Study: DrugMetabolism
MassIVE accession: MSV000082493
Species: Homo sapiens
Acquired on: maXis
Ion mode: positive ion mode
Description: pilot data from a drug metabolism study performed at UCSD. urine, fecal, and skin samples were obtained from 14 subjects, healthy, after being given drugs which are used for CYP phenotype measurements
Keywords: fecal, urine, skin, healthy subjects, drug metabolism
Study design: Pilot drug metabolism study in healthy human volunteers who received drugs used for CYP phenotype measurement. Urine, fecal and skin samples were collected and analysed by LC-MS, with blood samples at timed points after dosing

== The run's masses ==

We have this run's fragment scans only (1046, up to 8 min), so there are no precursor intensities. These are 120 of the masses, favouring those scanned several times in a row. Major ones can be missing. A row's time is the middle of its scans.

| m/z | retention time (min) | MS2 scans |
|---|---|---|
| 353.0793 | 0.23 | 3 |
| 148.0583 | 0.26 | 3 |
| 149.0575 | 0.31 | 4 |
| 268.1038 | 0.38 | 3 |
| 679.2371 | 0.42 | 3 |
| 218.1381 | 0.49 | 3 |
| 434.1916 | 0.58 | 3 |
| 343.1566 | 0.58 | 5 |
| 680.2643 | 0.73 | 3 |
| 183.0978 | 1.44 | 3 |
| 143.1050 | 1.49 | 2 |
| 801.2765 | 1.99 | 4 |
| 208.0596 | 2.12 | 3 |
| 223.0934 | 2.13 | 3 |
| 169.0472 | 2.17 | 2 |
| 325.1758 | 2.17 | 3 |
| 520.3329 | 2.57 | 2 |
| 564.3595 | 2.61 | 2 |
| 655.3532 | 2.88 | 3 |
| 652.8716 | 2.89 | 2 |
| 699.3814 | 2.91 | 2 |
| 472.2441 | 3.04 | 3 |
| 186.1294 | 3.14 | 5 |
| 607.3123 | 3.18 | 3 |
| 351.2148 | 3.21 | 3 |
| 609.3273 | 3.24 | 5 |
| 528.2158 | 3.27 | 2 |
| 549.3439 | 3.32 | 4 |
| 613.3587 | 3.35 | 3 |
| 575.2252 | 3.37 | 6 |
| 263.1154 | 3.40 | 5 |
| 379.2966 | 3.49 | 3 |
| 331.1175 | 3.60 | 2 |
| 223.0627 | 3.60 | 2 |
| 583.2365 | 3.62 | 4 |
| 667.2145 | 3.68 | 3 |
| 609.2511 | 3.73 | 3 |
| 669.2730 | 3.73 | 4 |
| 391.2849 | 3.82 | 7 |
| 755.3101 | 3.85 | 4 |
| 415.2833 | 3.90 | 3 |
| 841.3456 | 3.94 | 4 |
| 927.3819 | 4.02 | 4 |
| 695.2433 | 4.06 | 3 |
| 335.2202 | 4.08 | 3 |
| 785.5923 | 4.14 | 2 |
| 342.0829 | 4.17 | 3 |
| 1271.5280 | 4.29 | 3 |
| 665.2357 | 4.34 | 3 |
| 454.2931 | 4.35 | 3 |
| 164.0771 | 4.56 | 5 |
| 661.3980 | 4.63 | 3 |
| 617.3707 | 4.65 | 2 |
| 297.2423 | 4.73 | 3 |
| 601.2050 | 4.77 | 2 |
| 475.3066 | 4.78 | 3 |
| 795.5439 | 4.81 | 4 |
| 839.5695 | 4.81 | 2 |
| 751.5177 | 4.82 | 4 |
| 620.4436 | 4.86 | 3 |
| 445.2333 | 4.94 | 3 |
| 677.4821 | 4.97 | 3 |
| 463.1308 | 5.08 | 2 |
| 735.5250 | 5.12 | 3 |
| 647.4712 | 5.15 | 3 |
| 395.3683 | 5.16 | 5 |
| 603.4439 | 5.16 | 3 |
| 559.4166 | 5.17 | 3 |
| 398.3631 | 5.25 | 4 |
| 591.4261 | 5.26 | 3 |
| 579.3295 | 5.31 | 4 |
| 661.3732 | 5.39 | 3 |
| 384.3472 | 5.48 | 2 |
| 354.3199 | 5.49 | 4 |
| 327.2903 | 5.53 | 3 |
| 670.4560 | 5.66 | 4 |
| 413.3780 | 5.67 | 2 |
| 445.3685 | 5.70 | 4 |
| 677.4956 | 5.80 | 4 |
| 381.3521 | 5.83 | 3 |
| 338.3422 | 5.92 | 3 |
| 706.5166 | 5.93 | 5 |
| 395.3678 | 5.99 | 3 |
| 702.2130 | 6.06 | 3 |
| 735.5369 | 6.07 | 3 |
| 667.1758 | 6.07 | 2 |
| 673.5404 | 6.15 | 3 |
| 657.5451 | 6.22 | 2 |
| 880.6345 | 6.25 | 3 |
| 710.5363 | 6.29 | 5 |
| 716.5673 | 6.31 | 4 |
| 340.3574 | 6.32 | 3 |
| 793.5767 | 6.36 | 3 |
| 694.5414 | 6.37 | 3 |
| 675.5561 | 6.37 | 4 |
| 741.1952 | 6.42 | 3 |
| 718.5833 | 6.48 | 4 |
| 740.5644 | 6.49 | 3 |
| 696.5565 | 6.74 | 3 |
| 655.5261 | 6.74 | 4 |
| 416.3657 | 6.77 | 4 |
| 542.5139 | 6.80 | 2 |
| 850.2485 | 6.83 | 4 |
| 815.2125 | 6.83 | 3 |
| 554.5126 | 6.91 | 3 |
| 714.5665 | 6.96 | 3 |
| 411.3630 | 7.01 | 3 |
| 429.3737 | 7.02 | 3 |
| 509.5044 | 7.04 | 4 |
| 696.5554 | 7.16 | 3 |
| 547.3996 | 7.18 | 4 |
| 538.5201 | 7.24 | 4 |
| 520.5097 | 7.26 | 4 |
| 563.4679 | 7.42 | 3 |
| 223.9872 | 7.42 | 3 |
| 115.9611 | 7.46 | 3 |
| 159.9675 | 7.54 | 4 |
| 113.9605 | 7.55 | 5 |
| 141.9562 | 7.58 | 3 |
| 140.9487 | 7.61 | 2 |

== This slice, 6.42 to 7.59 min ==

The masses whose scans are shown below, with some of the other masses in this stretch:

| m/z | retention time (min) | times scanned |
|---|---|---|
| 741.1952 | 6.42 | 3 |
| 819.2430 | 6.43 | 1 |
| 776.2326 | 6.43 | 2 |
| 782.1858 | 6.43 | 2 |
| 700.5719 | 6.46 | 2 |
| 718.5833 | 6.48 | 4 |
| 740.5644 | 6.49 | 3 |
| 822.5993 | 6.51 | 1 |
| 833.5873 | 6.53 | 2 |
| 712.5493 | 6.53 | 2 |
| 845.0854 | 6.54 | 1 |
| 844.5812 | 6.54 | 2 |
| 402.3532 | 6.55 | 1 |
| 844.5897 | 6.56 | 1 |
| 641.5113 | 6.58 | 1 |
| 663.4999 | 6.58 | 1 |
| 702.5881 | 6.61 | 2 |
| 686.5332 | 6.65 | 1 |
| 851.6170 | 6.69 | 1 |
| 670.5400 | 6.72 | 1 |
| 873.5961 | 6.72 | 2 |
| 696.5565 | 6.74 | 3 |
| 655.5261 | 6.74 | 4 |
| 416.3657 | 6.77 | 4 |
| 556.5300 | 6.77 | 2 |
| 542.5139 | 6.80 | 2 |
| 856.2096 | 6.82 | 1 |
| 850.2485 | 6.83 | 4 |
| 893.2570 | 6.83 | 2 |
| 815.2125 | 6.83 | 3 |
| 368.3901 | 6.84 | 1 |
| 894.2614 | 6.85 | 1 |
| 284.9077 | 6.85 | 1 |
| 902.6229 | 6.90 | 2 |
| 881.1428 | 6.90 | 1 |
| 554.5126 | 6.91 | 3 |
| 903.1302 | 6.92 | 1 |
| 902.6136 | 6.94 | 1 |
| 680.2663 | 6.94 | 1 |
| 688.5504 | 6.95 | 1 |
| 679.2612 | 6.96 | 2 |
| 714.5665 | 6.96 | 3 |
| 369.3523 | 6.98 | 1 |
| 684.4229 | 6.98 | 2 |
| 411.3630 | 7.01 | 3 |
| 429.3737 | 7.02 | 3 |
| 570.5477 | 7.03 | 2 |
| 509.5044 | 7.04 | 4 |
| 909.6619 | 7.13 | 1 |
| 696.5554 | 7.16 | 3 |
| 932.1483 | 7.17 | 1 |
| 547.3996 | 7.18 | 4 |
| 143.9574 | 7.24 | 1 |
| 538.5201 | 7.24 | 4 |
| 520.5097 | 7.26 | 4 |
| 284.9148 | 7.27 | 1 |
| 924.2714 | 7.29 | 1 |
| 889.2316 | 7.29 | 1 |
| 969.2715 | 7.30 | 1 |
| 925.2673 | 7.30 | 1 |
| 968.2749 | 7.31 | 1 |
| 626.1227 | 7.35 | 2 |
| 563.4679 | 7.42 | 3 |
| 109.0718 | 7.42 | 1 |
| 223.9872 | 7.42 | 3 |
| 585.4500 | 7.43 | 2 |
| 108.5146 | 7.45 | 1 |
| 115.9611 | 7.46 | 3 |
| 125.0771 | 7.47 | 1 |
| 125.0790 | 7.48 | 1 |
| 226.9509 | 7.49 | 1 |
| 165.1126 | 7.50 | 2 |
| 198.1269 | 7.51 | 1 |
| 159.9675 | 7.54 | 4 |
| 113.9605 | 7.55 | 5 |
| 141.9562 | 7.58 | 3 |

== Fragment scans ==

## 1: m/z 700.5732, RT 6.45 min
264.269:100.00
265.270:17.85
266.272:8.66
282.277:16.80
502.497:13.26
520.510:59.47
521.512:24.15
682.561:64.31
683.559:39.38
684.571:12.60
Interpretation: hexosylceramide; HexCer 18:1;O2/16:0; C40H77NO8; [M+H]+.
Annotated peaks:
m/z 264.269 C18H34N+
m/z 282.277 C18H36NO+
m/z 502.497 C34H64NO+
m/z 520.510 C34H66NO2+
m/z 682.561 C40H76NO7+ (loss of H2O)

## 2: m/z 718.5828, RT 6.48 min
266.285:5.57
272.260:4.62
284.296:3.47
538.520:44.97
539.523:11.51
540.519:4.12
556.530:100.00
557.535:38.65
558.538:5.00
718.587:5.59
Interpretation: A weak lead: HexCer 34:0;O3, C40H79NO9, [M+H]+. (p = 0.57).
Annotated peaks:
m/z 266.285 C18H36N+
m/z 538.520 C34H68NO3+
m/z 556.530 C34H70NO4+
m/z 718.587 precursor

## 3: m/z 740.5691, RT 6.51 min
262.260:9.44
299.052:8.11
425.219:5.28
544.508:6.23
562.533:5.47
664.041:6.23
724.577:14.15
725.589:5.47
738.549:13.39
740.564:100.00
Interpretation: Elutes with scan 2, and together they fit one molecule, C40H79NO9, as [M+H]+ there and [M+Na]+ here. The ion is then C40H79NNaO9+.

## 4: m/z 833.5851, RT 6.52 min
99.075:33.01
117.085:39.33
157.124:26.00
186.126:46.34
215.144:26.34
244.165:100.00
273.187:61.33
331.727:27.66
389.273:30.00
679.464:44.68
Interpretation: A weak lead: PC 40:7, C48H82NO8P, [M+H]+. What was isolated is the M+1 isotope of that ion. (p = 0.60)

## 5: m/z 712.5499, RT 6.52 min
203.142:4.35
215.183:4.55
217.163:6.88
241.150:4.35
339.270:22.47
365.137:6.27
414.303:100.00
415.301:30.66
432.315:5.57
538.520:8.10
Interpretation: C44H74NO6+; most likely C44H73NO6 as [M+H]+. No structure assigned. (p = 0.90). Likely class: Steroids and steroid derivatives.
Chance of each structure for C44H73NO6 [M+H]+:
0.48 CCCCCC=CCC=CCCCCCCCC(=O)OC1CCC2(C)C(CCC3C2CC(O)C2(C)C(C(C)CCC(=O)NCC(=O)O)CCC32)C1
0.52 not listed
Annotated peaks:
m/z 203.142 C14H19O+
m/z 339.270 C24H35O+
m/z 414.303 C26H40NO3+
m/z 415.301 C23H43O6+
m/z 538.520 C34H68NO3+

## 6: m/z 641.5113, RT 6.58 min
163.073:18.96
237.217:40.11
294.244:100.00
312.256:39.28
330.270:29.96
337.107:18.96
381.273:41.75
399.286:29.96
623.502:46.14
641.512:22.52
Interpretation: Best ion formula, uncertain: C36H69N2O7+. (p = 0.76). Likely class: Carboxylic acids and derivatives.
Chance of each structure for C36H68N2O7 [M+H]+:
0.39 CC(C)CCCCCCCCCCCC(=O)OC(CCCCCCCCCCC(C)C)CC(=O)NCC(=O)NC(CO)C(=O)O
0.17 Topostin D (D640), CCCCCCCCCCCCCC(CC(=O)NCC(=O)NC(CO)C(=O)O)OC(=O)CCCCCCCCCCCC(C)C
0.09 NAGlySer 15:0/16:0, CCCCCCCCCCCCCCC(=O)OC(CCCCCCCC)CCCCCCC(=O)NCC(=O)NC(CO)C(=O)O
0.35 not listed
Annotated peaks:
m/z 163.073 C10H11O2+
m/z 294.244 C18H32NO2+
m/z 381.273 C21H37N2O4+
m/z 399.286 C21H39N2O5+
m/z 623.502 C36H67N2O6+ (loss of H2O)
m/z 641.512 precursor

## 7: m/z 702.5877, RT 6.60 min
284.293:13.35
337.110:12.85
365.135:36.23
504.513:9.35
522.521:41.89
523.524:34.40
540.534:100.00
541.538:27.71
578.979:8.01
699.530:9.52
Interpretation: Likely the lipid HexCer 34:0;O2 (C40H79NO8, [M+H]+). (p = 0.74).
Annotated peaks:
m/z 284.293 C18H38NO+
m/z 504.513 C34H66NO+
m/z 522.521 C34H68NO2+
m/z 523.524 C38H67+
m/z 540.534 C34H70NO3+

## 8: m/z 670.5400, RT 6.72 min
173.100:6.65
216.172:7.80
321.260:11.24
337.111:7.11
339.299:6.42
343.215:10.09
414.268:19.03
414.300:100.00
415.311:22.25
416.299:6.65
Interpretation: Best ion formula, uncertain: C42H72NO5+. (p = 0.53).
Annotated peaks:
m/z 216.172 C15H22N+
m/z 321.260 C17H37O5+
m/z 414.300 C26H40NO3+

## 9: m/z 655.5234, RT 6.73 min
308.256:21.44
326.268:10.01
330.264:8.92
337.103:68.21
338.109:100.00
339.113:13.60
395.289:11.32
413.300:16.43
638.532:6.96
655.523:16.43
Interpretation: Best ion formula, uncertain: C37H71N2O7+.

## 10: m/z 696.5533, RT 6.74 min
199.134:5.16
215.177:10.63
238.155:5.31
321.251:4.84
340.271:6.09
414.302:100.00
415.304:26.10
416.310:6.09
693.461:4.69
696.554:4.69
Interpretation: Best ion formula, uncertain: C39H74N3O7+. Another ion of the same compound would help confirm this. Some main peaks are unassigned, so the spectrum may be mixed.

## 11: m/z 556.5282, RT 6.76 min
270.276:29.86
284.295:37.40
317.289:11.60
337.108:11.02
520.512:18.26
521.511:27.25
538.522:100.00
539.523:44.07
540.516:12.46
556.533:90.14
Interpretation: C34H70NO4+; most likely C34H69NO4 as [M+H]+. No structure assigned. (p = 0.74).
Annotated peaks:
m/z 270.276 C17H36NO+
m/z 284.295 C18H38NO+
m/z 520.512 C34H66NO2+ (loss of 2 H2O)
m/z 538.522 C34H68NO3+ (loss of H2O)
m/z 556.533 precursor

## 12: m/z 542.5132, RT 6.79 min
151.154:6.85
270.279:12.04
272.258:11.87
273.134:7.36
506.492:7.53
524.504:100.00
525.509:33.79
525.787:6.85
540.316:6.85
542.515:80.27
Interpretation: C33H68NO4+; most likely C33H67NO4 as [M+H]+. No structure assigned. (p = 0.74).
Annotated peaks:
m/z 270.279 C17H36NO+
m/z 272.258 C16H34NO2+
m/z 506.492 C33H64NO2+ (loss of 2 H2O)
m/z 524.504 C33H66NO3+ (loss of H2O)
m/z 542.515 precursor

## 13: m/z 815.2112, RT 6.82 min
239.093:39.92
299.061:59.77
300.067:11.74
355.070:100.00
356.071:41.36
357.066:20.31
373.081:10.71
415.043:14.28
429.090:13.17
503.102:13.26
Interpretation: Reads as siloxane background ion. (p = 0.95)

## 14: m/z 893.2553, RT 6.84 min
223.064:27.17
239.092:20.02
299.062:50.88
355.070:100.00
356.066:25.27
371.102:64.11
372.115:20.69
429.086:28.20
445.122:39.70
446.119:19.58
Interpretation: Reads as siloxane background ion. A better scan would help confirm this. (p = 0.93)

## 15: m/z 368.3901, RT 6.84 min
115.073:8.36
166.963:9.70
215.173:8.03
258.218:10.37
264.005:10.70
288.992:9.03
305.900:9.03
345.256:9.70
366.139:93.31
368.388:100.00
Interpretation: Best ion formula, uncertain: C24H50NO+. A better scan would help confirm this.

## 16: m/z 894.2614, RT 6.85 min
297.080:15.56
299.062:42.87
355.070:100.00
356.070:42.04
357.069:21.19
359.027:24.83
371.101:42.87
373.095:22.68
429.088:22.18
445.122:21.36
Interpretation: Reads as siloxane background ion. (p = 0.95)

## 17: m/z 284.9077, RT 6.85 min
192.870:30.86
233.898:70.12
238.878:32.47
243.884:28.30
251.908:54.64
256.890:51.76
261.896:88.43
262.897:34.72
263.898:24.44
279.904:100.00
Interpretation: Reads as inorganic or metal-containing ion. (p = 0.80)

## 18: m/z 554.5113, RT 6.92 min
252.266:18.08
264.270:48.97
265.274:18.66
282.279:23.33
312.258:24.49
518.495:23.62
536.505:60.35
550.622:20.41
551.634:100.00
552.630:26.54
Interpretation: Best ion formula, uncertain: C34H68NO4+. Some main peaks are unassigned, so the spectrum may be mixed.

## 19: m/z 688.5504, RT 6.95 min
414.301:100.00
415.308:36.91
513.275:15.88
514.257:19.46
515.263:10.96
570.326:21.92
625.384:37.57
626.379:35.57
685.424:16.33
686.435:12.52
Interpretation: Best ion formula, uncertain: C42H74NO6+. Some main peaks are unassigned, so the spectrum may be mixed.

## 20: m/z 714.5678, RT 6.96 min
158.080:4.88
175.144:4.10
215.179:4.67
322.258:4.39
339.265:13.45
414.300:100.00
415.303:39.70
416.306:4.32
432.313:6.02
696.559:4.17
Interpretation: C44H76NO6+; most likely C44H75NO6 as [M+H]+. No structure assigned. (p = 0.90). Likely class: Steroids and steroid derivatives.
Chance of each structure for C44H75NO6 [M+H]+:
0.10 CCCCCCCCC=CCCCCCCCC(=O)OC1CCC2(C)C(CCC3C2CC(O)C2(C)C(C(C)CCC(=O)NCC(=O)O)CCC32)C1 (in silico)
0.03 CCCCCCCCC=CCCCCCCCC(=O)OC1CC2C(CCC3CC(O)CCC32C)C2CCC(C(C)CCC(=O)NCC(=O)O)C12C (in silico)
0.87 not listed
Annotated peaks:
m/z 158.080 C7H12NO3+
m/z 215.179 C16H23+
m/z 322.258 C16H36NO5+
m/z 339.265 C24H35O+
m/z 414.300 C26H40NO3+
m/z 432.313 C26H42NO4+
m/z 696.559 C44H74NO5+ (loss of H2O)

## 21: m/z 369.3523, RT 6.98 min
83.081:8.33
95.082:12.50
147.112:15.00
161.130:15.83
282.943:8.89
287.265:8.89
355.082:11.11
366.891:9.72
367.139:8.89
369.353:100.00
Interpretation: Ion formula C27H45+; adduct and structure open. A better scan would help confirm this.

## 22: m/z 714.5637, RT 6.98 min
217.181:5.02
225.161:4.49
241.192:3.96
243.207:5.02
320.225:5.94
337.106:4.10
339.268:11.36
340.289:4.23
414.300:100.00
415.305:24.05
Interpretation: Best ion formula, uncertain: C44H76NO6+. (p = 0.53).
Annotated peaks:
m/z 225.161 C17H21+
m/z 243.207 C18H27+
m/z 339.268 C24H35O+
m/z 414.300 C26H40NO3+

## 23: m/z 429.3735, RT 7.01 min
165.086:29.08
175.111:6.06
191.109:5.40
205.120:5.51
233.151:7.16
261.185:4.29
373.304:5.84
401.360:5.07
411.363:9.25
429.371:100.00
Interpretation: Best ion formula, uncertain: C29H49O2+.

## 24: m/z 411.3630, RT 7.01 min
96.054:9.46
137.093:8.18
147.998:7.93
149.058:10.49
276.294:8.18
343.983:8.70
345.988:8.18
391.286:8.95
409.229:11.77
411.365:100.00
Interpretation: Best ion formula, uncertain: C29H47O+. Another ion of the same compound would help confirm this.

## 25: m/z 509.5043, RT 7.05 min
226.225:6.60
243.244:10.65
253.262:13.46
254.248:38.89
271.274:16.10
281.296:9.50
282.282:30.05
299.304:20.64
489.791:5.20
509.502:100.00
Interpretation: [M+H]+ of C32H64N2O2; probably N-[2-(tetradecanoylamino)ethyl]hexadecanamide, CCCCCCCCCCCCCCCC(=O)NCCNC(=O)CCCCCCCCCCCCC or a near isomer. (p = 0.73).
Annotated peaks:
m/z 243.244 C14H31N2O+
m/z 253.262 C16H33N2+
m/z 254.248 C16H32NO+
m/z 271.274 C16H35N2O+
m/z 281.296 C18H37N2+
m/z 299.304 C18H39N2O+
m/z 509.502 precursor

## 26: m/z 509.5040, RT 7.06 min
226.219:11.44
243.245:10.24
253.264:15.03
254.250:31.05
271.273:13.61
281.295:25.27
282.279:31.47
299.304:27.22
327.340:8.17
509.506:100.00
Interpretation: [M+H]+ of C32H64N2O2; probably N-[2-(tetradecanoylamino)ethyl]hexadecanamide, CCCCCCCCCCCCCCCC(=O)NCCNC(=O)CCCCCCCCCCCCC or a near isomer. A better scan would help confirm this. (p = 0.74).
Annotated peaks:
m/z 253.264 C16H33N2+
m/z 271.273 C16H35N2O+
m/z 281.295 C18H37N2+
m/z 282.279 C18H36NO+
m/z 299.304 C18H39N2O+
m/z 509.506 precursor

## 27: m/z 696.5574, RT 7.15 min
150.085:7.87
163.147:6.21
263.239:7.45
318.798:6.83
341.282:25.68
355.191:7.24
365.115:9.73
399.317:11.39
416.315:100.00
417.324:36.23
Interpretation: Best ion formula, uncertain: C44H74NO5+. (p = 0.62).
Chance of each structure for C44H73NO5 [M+H]+:
0.08 CCCCCC=CCC=CCCCCCCCC(=O)OC1CCC2(C)C(CCC3C2CCC2(C)C(C(C)CCC(=O)NCC(=O)O)CCC32)C1
0.04 CCCCCC=CCC=CCCCCCCCC(=O)OC(COC(=O)CCCCCCCC=CCCCCCCCC)Nc1cccc(O)c1 (in silico)
0.88 not listed
Annotated peaks:
m/z 163.147 C12H19+
m/z 341.282 C24H37O+
m/z 416.315 C26H42NO3+

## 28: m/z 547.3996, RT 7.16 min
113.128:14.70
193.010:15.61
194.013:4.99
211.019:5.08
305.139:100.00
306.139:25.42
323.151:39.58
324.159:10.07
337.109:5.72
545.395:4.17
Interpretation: C33H55O6+; most likely C33H54O6 as [M+H]+. No structure assigned. A better scan would help confirm this. (p = 0.88).
Chance of each structure for C33H54O6 [M+H]+:
0.26 Tris(2-ethylhexyl)trimellitate, CCCCC(CC)COC(=O)c1ccc(C(=O)OCC(CC)CCCC)c(C(=O)OCC(CC)CCCC)c1
0.13 trioctyl benzene-1,2,4-tricarboxylate, CCCCCCCCOC(=O)c1ccc(C(=O)OCCCCCCCC)c(C(=O)OCCCCCCCC)c1
0.13 tris(2-methylheptyl) benzene-1,2,4-tricarboxylate, CCCCCC(C)COC(=O)c1ccc(C(=O)OCC(C)CCCCC)c(C(=O)OCC(C)CCCCC)c1
0.04 CCCCCC(C)COC(=O)c1ccc(C(=O)OCCC(C)CCCC)c(C(=O)OCCCCC(C)CC)c1
0.03 trioctan-2-yl benzene-1,2,4-tricarboxylate, CCCCCCC(C)OC(=O)c1ccc(C(=O)OC(C)CCCCCC)c(C(=O)OC(C)CCCCCC)c1
0.41 not listed
Annotated peaks:
m/z 193.010 C9H5O5+
m/z 305.139 C17H21O5+

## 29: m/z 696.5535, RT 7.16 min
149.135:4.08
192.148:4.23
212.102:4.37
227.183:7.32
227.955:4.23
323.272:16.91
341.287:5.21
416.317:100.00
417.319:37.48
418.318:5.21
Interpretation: Best ion formula, uncertain: C44H74NO5+. (p = 0.55).
Chance of each structure for C44H73NO5 [M+H]+:
0.12 CCCCCC=CCC=CCCCCCCCC(=O)OC1CCC2(C)C(CCC3C2CCC2(C)C(C(C)CCC(=O)NCC(=O)O)CCC32)C1
0.88 not listed
Annotated peaks:
m/z 323.272 C24H35+
m/z 416.317 C26H42NO3+

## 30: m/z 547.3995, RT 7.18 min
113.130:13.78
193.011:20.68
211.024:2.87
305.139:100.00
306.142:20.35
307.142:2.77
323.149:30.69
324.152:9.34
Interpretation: Level 3: C33H54O6 | [M+H]+ | Tris(2-ethylhexyl)trimellitate or isomer | CCCCC(CC)COC(=O)c1ccc(C(=O)OCC(CC)CCCC)c(C(=O)OCC(CC)CCCC)c1.
Annotated peaks:
m/z 113.130 C8H17+
m/z 193.011 C9H5O5+
m/z 305.139 C17H21O5+
m/z 323.149 C17H23O6+

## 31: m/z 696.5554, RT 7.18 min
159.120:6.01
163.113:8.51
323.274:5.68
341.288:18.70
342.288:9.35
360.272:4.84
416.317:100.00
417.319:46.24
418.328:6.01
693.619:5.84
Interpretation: Best ion formula, uncertain: C44H74NO5+. (p = 0.78).
Chance of each structure for C44H73NO5 [M+H]+:
0.12 CCCCCC=CCC=CCCCCCCCC(=O)OC1CCC2(C)C(CCC3C2CCC2(C)C(C(C)CCC(=O)NCC(=O)O)CCC32)C1
0.04 CCCCCC=CCC=CCCCCCCCC(=O)OC(COC(=O)CCCCCCCC=CCCCCCCCCO)Nc1ccccc1 (in silico)
0.03 CCCCCC=CCC=CCCCCCCCC(=O)OC(COC(=O)CCCCCCCC=CCCCCCCCC)Nc1cccc(O)c1 (in silico)
0.81 not listed
Annotated peaks:
m/z 163.113 C11H15O+
m/z 323.274 C24H35+
m/z 360.272 C19H38NO5+
m/z 416.317 C26H42NO3+
m/z 418.328 C26H44NO3+

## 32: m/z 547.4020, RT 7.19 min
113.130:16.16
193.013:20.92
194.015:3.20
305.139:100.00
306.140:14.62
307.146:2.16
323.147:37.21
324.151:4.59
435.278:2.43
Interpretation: Tentatively Tris(2-ethylhexyl)trimellitate, CCCCC(CC)COC(=O)c1ccc(C(=O)OCC(CC)CCCC)c(C(=O)OCC(CC)CCCC)c1 or a related isomer (C33H54O6, [M+H]+). A better scan would help confirm this. (p = 0.54).
Chance of each structure for C33H54O6 [M+H]+:
0.34 Tris(2-ethylhexyl)trimellitate, CCCCC(CC)COC(=O)c1ccc(C(=O)OCC(CC)CCCC)c(C(=O)OCC(CC)CCCC)c1
0.15 trioctyl benzene-1,2,4-tricarboxylate, CCCCCCCCOC(=O)c1ccc(C(=O)OCCCCCCCC)c(C(=O)OCCCCCCCC)c1
0.04 CCCCCC(C)COC(=O)c1ccc(C(=O)OCCC(C)CCCC)c(C(=O)OCCCCC(C)CC)c1
0.04 tris(2-methylheptyl) benzene-1,2,4-tricarboxylate, CCCCCC(C)COC(=O)c1ccc(C(=O)OCC(C)CCCCC)c(C(=O)OCC(C)CCCCC)c1
0.43 not listed
Annotated peaks:
m/z 193.013 C9H5O5+
m/z 305.139 C17H21O5+
m/z 323.147 C17H23O6+

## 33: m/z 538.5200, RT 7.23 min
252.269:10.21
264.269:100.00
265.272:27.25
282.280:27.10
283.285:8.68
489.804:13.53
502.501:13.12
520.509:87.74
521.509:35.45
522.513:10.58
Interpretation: Fragments are those of a ceramide. Mass fits Cer 18:1;O2/16:0, C34H67NO3, as [M+H]+.
Annotated peaks:
m/z 252.269 C17H34N+
m/z 264.269 C18H34N+
m/z 282.280 C18H36NO+
m/z 502.501 C34H64NO+ (loss of 2 H2O)
m/z 520.509 C34H66NO2+ (loss of H2O)

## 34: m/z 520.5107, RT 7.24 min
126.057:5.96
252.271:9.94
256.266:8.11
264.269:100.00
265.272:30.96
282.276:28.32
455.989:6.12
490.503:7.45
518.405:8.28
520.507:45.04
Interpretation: Elutes with scan 33, and together they fit one molecule, C34H67NO3, as [M+H]+ there and [M+H-H2O]+ here. The ion is then C34H66NO2+.
Annotated peaks:
m/z 264.269 C18H34N+
m/z 282.276 C18H36NO+
m/z 520.507 precursor

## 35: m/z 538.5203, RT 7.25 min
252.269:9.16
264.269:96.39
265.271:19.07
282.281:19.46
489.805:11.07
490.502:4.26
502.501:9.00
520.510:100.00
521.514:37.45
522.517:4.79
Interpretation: [M+H]+ of Cer 18:1;O2/16:0, C34H67NO3 (rule-based lipid annotation).
Annotated peaks:
m/z 252.269 C17H34N+
m/z 264.269 C18H34N+
m/z 502.501 C34H64NO+ (loss of 2 H2O)
m/z 520.510 C34H66NO2+ (loss of H2O)

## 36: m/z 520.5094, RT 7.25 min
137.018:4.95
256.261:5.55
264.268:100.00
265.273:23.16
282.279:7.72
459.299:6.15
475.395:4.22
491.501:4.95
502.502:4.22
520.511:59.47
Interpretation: Comes out with scan 33, and the two masses fit one molecule, C34H67NO3, as [M+H]+ there and [M+H-H2O]+ here. The ion is then C34H66NO2+.
Annotated peaks:
m/z 256.261 C16H34NO+
m/z 264.268 C18H34N+
m/z 282.279 C18H36NO+
m/z 520.511 precursor

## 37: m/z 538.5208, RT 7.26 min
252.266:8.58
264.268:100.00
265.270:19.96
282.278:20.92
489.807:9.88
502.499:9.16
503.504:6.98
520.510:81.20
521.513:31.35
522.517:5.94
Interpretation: Lipid: Cer 18:1;O2/16:0 (C34H67NO3, [M+H]+).
Annotated peaks:
m/z 252.266 C17H34N+
m/z 264.268 C18H34N+
m/z 282.278 C18H36NO+
m/z 502.499 C34H64NO+ (loss of 2 H2O)
m/z 520.510 C34H66NO2+ (loss of H2O)

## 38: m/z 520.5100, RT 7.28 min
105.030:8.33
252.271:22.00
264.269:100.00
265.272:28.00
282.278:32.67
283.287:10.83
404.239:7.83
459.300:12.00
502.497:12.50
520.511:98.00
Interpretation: Comes out with scan 33, and together they fit one molecule, C34H67NO3, as [M+H]+ there and [M+H-H2O]+ here. That would make the ion C34H66NO2+.
Annotated peaks:
m/z 264.269 C18H34N+
m/z 282.278 C18H36NO+
m/z 502.497 C34H64NO+ (loss of H2O)
m/z 520.511 precursor

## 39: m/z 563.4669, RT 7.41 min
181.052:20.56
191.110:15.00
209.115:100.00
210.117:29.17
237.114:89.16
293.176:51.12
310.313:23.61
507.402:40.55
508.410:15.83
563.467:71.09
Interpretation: Losses from the precursor: C4H8 to 507.402.

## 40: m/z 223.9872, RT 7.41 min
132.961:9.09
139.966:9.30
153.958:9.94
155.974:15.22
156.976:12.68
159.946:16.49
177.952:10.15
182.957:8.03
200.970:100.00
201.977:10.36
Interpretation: Reads as inorganic or metal-containing ion. A better scan would help confirm this. (p = 0.78)

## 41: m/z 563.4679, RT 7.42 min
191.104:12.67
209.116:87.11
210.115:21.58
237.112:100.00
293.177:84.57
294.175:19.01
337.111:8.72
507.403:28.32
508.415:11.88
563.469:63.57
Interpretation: Best ion formula, uncertain: C35H63O5+. (p = 0.52).
Annotated peaks:
m/z 191.104 C12H15O2+
m/z 209.116 C12H17O3+
m/z 237.112 C13H17O4+
m/z 507.403 C31H55O5+ (loss of C4H8)
m/z 563.469 precursor

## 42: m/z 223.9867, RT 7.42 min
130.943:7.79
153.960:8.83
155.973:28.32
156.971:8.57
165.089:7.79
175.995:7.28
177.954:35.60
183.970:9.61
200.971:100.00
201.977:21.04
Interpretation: Reads as inorganic or metal-containing ion. A better scan would help confirm this. (p = 0.78)

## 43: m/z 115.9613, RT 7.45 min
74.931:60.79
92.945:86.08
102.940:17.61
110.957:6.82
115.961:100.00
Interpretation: Reads as inorganic or metal-containing ion. (p = 0.80)

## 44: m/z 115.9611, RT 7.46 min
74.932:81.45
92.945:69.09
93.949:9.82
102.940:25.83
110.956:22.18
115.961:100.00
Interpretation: Reads as inorganic or metal-containing ion. A better scan would help confirm this. (p = 0.78)

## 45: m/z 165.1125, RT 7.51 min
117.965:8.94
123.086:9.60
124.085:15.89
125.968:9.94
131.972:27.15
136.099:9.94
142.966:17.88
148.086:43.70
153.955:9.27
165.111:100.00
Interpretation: Ion formula C8H13N4+; adduct and structure open. A better scan would help confirm this.

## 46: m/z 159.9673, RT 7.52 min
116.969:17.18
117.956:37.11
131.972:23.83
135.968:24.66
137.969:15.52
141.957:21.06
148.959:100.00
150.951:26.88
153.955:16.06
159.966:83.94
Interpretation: Reads as inorganic or metal-containing ion. A better scan would help confirm this. (p = 0.78)

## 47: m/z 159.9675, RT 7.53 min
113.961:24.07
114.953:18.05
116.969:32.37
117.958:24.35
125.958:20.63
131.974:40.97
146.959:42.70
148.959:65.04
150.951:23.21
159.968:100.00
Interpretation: Reads as inorganic or metal-containing ion. A better scan would help confirm this. (p = 0.78)

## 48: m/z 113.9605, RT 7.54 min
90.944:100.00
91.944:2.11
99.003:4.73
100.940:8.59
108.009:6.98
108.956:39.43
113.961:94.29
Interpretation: Reads as inorganic or metal-containing ion. (p = 0.80)

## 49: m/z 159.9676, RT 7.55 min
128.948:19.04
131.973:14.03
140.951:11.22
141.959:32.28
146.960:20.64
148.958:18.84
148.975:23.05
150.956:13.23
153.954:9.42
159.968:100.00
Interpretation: Reads as inorganic or metal-containing ion. A better scan would help confirm this. (p = 0.78)

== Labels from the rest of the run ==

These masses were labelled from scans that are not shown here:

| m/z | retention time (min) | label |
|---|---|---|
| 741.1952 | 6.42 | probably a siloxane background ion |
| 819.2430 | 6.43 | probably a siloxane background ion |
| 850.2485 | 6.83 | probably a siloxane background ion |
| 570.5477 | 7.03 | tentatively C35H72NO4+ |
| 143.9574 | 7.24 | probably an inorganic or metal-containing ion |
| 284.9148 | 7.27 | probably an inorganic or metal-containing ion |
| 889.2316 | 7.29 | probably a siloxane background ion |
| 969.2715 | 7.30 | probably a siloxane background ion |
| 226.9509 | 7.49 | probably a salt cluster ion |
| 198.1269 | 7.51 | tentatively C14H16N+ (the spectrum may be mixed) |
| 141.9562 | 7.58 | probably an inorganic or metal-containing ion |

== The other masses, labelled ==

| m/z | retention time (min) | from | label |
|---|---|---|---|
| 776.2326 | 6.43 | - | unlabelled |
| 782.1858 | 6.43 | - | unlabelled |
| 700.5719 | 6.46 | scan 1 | HexCer 18:1;O2/16:0, C40H77NO8 [M+H]+ |
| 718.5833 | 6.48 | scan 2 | tentatively HexCer 34:0;O3, C40H79NO9 [M+H]+ |
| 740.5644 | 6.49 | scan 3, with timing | probably [M+Na]+ of the molecule that gives 718.5833 (tentatively HexCer 34:0;O3) |
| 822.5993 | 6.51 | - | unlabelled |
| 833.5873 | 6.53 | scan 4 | perhaps an isotope peak of C48H83NO8P+ |
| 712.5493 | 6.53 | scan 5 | probably C44H73NO6 [M+H]+ |
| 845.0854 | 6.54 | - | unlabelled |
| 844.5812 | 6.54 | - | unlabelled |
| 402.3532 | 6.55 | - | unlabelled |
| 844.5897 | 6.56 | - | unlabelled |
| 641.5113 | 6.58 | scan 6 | tentatively C36H69N2O7+ |
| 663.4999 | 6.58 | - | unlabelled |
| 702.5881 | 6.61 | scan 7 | likely HexCer 34:0;O2, C40H79NO8 [M+H]+ |
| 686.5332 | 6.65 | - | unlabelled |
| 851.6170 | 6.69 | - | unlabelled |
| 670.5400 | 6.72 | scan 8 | tentatively C42H72NO5+ |
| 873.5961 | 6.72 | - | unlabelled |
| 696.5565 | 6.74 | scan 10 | tentatively C39H74N3O7+ (the spectrum may be mixed) |
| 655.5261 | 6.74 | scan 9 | tentatively C37H71N2O7+ |
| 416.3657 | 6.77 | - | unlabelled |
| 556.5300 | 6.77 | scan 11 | probably C34H69NO4 [M+H]+ |
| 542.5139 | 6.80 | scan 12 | probably C33H67NO4 [M+H]+ |
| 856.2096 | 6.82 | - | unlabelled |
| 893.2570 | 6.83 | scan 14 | probably a siloxane background ion |
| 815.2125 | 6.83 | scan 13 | probably a siloxane background ion |
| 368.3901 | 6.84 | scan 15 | tentatively C24H50NO+ |
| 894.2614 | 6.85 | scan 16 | probably a siloxane background ion |
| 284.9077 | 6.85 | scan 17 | probably an inorganic or metal-containing ion |
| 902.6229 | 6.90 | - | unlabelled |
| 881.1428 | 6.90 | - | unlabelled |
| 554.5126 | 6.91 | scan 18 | tentatively C34H68NO4+ (the spectrum may be mixed) |
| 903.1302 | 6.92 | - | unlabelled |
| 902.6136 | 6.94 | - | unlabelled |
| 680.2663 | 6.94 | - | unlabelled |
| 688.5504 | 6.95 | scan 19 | tentatively C42H74NO6+ (the spectrum may be mixed) |
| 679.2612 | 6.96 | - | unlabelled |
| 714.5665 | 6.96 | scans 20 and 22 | probably C44H75NO6 [M+H]+ |
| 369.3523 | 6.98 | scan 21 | probably C27H45+ |
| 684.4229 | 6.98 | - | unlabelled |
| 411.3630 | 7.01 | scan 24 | tentatively C29H47O+ |
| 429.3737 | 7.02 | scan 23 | tentatively C29H49O2+ |
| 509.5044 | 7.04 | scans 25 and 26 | likely N-[2-(tetradecanoylamino)ethyl]hexadecanamide or an isomer, C32H64N2O2 [M+H]+, usually a lab contaminant |
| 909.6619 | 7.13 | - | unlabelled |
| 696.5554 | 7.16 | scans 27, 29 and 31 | tentatively C44H74NO5+ |
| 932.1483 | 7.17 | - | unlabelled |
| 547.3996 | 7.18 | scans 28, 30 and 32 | tentatively Tris(2-ethylhexyl)trimellitate or an isomer, C33H54O6 [M+H]+, usually a lab contaminant |
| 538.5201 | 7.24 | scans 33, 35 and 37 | Cer 18:1;O2/16:0, C34H67NO3 [M+H]+ |
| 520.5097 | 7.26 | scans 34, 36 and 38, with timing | probably [M+H-H2O]+ of the molecule that gives 538.5201 (Cer 18:1;O2/16:0) |
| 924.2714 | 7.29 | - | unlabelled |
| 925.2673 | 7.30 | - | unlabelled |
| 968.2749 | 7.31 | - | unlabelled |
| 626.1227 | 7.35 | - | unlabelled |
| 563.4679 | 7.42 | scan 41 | tentatively C35H63O5+ |
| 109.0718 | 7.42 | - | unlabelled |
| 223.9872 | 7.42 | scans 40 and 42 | probably an inorganic or metal-containing ion |
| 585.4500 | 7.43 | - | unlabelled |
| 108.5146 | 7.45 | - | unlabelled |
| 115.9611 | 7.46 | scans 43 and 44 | probably an inorganic or metal-containing ion |
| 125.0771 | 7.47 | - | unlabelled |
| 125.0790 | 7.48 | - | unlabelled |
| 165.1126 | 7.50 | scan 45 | probably C8H13N4+ |
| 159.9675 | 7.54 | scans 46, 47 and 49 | probably an inorganic or metal-containing ion |
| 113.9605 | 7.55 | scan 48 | probably an inorganic or metal-containing ion |

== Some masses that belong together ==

- At 6.48 min, 2 masses probably come from one molecule, tentatively HexCer 34:0;O3 (C40H79NO9): 718.5833 [M+H]+ and 740.5644 [M+Na]+.
- At 7.24 min, 2 masses probably come from one molecule, Cer 18:1;O2/16:0 (C34H67NO3): 538.5201 [M+H]+ and 520.5097 [M+H-H2O]+.